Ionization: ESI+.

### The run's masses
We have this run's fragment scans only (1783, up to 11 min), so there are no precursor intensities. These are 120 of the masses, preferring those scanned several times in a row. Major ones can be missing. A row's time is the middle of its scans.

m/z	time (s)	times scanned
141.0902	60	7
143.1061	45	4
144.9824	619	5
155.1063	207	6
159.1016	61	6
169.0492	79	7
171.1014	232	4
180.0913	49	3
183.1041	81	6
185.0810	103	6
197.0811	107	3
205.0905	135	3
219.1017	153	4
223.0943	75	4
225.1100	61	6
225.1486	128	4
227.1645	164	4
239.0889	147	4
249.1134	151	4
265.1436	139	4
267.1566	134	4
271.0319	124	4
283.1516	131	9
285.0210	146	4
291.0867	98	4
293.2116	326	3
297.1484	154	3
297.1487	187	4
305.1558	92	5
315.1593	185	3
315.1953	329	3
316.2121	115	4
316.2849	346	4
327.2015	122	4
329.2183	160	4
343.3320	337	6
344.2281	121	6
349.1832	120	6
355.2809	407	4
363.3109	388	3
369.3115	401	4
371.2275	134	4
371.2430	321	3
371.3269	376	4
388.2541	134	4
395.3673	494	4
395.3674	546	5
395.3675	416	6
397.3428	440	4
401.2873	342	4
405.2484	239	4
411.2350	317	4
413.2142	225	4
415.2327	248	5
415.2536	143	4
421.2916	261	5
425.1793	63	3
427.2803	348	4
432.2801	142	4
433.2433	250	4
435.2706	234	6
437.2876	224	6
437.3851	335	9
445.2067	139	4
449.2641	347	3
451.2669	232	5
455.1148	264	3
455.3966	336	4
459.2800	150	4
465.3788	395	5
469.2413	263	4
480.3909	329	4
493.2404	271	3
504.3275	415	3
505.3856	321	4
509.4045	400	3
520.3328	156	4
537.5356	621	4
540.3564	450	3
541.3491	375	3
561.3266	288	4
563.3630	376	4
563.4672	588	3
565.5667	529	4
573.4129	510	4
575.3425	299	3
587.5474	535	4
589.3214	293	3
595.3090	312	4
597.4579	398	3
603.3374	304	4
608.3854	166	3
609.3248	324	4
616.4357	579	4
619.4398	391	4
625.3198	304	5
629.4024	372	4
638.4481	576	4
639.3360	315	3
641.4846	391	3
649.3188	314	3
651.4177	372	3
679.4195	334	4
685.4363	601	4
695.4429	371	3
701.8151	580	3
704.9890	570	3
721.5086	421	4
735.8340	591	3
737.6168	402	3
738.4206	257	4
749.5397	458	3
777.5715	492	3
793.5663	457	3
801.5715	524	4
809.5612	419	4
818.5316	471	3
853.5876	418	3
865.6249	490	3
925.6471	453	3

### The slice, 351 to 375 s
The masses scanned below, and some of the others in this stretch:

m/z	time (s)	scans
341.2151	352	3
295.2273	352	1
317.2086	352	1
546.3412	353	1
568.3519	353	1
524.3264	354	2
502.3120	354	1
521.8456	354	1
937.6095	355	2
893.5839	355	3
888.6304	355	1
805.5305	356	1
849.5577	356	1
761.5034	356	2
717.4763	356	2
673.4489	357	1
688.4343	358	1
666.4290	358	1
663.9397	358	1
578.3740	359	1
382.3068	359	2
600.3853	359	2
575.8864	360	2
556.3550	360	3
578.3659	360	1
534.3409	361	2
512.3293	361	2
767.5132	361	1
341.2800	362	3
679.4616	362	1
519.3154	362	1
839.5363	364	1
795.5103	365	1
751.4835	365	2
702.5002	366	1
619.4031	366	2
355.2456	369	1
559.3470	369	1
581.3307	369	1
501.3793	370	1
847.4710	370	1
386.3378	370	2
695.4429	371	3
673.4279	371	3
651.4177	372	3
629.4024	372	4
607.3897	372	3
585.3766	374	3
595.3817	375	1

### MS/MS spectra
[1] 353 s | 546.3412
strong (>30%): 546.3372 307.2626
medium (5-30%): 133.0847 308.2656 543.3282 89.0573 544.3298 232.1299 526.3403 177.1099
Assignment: Unassigned.

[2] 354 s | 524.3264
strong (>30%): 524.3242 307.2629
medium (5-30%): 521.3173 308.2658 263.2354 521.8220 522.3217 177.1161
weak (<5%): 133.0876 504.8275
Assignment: Unknown.

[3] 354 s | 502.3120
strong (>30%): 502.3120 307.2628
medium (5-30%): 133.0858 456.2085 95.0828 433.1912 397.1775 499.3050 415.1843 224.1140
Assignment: Best ion formula, uncertain: C27H45NNaO6+. A better scan would help confirm this.

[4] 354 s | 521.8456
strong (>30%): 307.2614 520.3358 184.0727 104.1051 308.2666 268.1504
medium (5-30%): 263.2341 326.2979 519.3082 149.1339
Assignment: No annotation.

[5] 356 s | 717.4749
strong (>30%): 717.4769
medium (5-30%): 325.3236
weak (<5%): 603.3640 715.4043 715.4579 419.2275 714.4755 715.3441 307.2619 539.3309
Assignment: Not annotated.

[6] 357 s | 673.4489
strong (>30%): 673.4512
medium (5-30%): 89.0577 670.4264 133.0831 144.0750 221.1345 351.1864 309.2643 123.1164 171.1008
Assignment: Best ion formula, uncertain: C34H66NaO11+. This spectrum alone may not be enough to confirm it.

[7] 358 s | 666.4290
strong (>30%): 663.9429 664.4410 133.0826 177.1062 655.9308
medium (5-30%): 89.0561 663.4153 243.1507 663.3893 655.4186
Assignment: Unassigned.

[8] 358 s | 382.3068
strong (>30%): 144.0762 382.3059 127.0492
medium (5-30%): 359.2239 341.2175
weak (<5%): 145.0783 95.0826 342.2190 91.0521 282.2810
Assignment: Best ion formula, uncertain: C21H40N3O3+. A better scan would help confirm this.
Peak assignments:
- 127.0492: C5H7N2O2+
- 144.0762: C5H10N3O2+
- 382.3059: C21H40N3O3+ (precursor)

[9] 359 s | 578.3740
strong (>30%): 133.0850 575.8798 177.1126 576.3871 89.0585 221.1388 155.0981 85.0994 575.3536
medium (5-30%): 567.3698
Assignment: Not annotated.

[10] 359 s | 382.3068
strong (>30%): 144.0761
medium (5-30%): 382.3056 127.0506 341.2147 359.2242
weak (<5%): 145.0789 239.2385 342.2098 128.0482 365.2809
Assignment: Best ion formula, uncertain: C21H40N3O3+. A better scan would help confirm this.
Peak assignments:
- 127.0506: C5H7N2O2+
- 144.0761: C5H10N3O2+
- 382.3056: C21H40N3O3+ (precursor)

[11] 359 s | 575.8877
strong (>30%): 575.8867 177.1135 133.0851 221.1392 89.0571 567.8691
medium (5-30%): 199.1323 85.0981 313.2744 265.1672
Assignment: Unknown.

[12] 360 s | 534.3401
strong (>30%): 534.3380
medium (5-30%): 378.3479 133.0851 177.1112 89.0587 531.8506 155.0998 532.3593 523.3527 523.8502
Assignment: Unknown.

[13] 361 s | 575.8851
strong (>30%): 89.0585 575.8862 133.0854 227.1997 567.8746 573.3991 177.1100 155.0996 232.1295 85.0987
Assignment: No annotation.

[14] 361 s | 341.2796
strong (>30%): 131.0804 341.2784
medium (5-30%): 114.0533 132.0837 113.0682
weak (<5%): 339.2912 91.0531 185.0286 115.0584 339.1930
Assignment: The ion is C19H37N2O3+. A better scan would help confirm this.

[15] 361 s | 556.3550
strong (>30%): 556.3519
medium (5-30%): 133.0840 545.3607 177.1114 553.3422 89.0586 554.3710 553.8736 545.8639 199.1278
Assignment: Unassigned.

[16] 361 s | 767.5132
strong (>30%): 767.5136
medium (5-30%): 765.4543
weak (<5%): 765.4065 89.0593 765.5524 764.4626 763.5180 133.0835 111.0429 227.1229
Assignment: Best ion formula, uncertain: C37H76NaO14+. Another ion of the same compound would help confirm this.

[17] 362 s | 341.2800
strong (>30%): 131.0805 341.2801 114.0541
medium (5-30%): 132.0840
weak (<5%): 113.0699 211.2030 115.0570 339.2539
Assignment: Likely formula C19H36N2O3 ([M+H]+, ion C19H37N2O3+). A better scan would help confirm this.
Peak assignments:
- 114.0541: C5H8NO2+
- 131.0805: C5H11N2O2+
- 341.2801: C19H37N2O3+ (precursor)

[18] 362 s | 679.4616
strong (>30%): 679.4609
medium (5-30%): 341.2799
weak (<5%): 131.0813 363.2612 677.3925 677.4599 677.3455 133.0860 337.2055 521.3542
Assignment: Best ion formula, uncertain: C33H68NaO12+. Another ion of the same compound would help confirm this.

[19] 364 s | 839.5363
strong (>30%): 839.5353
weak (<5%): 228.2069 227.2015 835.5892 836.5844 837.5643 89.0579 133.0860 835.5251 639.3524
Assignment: Best ion formula, uncertain: C40H80NaO16+. Another ion of the same compound would help confirm this.

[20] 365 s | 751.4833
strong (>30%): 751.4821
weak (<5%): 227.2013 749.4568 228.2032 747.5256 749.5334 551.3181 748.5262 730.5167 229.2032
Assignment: Best ion formula, uncertain: C36H72NaO14+. A better scan would help confirm this.

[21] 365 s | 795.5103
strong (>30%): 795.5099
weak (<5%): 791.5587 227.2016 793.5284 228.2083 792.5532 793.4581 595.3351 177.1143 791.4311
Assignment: Best ion formula, uncertain: C38H76NaO15+. Another ion of the same compound would help confirm this.

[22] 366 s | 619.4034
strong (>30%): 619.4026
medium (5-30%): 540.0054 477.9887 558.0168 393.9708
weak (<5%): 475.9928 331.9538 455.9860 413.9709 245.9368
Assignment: Best ion formula, uncertain: C30H60NaO11+. A better scan would help confirm this.

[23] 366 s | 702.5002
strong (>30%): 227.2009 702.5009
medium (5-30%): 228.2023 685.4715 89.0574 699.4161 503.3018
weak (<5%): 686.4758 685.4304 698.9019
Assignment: Best ion formula, uncertain: C34H72NO13+. A better scan would help confirm this.
Peak assignments:
- 227.2009: C14H27O2+
- 685.4715: C34H69O13+ (NH3 lost)
- 702.5009: C34H72NO13+ (precursor)

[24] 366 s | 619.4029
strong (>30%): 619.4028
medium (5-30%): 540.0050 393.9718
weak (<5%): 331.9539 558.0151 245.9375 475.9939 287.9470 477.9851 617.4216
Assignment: Best ion formula, uncertain: C30H60NaO11+. A better scan would help confirm this.

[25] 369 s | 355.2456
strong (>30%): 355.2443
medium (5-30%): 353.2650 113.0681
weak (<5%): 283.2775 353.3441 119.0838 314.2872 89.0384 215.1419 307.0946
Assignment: Fragments with one fitting formula: 89.0384 C7H5+.

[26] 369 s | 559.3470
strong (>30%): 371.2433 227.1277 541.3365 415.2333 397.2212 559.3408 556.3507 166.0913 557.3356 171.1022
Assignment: Best ion formula, uncertain: C29H51O10+.
Peak assignments:
- 171.1022: C9H15O3+
- 227.1277: C12H19O4+
- 371.2433: C20H35O6+
- 397.2212: C21H33O7+
- 415.2333: C21H35O8+
- 541.3365: C29H49O9+ (H2O lost)

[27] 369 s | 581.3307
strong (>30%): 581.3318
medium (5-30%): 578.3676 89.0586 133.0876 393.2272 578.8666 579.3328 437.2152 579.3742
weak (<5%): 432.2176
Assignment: The ion is C29H50NaO10+. A better scan would help confirm this.

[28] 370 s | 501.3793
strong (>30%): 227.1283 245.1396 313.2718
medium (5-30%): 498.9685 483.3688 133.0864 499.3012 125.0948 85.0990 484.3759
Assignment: Best ion formula, uncertain: C28H53O7+. A better scan would help confirm this.

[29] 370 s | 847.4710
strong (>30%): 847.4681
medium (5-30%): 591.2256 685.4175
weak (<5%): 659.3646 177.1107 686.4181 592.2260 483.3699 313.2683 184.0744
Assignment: Losses from the precursor: C6H10O5 to 685.4175.

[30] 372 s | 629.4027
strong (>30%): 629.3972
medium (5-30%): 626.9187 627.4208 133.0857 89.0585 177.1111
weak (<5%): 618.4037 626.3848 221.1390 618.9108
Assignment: Fragments with one fitting formula: 133.0857 C6H13O3+. Commonly read as 133.0857 (polyethylene glycol unit), though other structures fit.

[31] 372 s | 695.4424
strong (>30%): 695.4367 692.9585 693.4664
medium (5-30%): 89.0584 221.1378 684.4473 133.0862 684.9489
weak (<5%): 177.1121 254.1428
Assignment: Fragments with one fitting formula: 133.0862 C6H13O3+. Commonly read as 133.0862 (polyethylene glycol unit), though other structures fit.

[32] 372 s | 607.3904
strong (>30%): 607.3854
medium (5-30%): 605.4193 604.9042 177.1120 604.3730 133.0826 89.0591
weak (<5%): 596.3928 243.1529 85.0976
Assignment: Fragments with one fitting formula: 89.0591 C4H9O2+. Commonly read as 89.0591 (polyethylene glycol unit), though other structures fit.

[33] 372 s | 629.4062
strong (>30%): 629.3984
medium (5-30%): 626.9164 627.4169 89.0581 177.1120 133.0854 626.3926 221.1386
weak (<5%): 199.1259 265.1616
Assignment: Unknown.

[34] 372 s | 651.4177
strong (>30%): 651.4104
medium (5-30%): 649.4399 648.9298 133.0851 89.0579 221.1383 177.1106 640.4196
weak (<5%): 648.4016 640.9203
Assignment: Not annotated.

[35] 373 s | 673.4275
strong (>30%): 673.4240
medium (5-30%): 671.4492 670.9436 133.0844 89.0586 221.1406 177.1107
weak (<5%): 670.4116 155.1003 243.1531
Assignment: Unknown.

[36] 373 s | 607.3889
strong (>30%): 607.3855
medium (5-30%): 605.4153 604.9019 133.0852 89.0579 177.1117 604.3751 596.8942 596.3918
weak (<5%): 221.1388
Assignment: Not annotated.

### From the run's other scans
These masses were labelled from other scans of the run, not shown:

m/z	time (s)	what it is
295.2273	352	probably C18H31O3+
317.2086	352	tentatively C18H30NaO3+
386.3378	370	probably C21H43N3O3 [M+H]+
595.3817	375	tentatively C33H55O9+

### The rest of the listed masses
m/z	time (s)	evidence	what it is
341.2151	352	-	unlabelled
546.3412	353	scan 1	unlabelled
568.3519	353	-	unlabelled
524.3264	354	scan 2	unlabelled
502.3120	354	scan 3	tentatively C27H45NNaO6+
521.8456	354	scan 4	unlabelled
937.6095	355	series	likely an ethoxylated polymer, one of a series 44.026 Da apart in neutral mass
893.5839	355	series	likely an ethoxylated polymer, one of a series 44.026 Da apart in neutral mass
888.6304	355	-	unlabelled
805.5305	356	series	likely an ethoxylated polymer, one of a series 44.026 Da apart in neutral mass
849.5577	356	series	likely an ethoxylated polymer, one of a series 44.026 Da apart in neutral mass
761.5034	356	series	likely an ethoxylated polymer, one of a series 44.026 Da apart in neutral mass
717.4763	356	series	likely an ethoxylated polymer, one of a series 44.026 Da apart in neutral mass
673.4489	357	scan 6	tentatively C34H66NaO11+, in a PEG-type series, so probably a contaminant
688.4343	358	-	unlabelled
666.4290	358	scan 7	unlabelled
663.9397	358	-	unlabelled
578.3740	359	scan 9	unlabelled
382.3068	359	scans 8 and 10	tentatively C21H40N3O3+
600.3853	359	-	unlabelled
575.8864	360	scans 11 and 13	unlabelled
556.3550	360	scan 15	unlabelled
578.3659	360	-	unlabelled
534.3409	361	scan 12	unlabelled
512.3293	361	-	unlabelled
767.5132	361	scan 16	tentatively C37H76NaO14+
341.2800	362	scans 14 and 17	probably C19H36N2O3 [M+H]+
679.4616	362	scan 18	tentatively C33H68NaO12+
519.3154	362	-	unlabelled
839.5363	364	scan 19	tentatively C40H80NaO16+
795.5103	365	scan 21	tentatively C38H76NaO15+
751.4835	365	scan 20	tentatively C36H72NaO14+
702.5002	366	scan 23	tentatively C34H72NO13+
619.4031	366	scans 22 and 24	tentatively C30H60NaO11+
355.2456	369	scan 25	unlabelled
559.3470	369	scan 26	tentatively C29H51O10+
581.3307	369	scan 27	probably C29H50NaO10+
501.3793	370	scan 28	tentatively C28H53O7+
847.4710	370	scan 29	unlabelled
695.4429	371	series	likely an ethoxylated polymer, one of a series 44.026 Da apart in neutral mass
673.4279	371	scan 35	unlabelled
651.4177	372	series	likely an ethoxylated polymer, one of a series 44.026 Da apart in neutral mass
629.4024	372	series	likely an ethoxylated polymer, one of a series 44.026 Da apart in neutral mass
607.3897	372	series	likely an ethoxylated polymer, one of a series 44.026 Da apart in neutral mass
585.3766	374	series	likely an ethoxylated polymer, one of a series 44.026 Da apart in neutral mass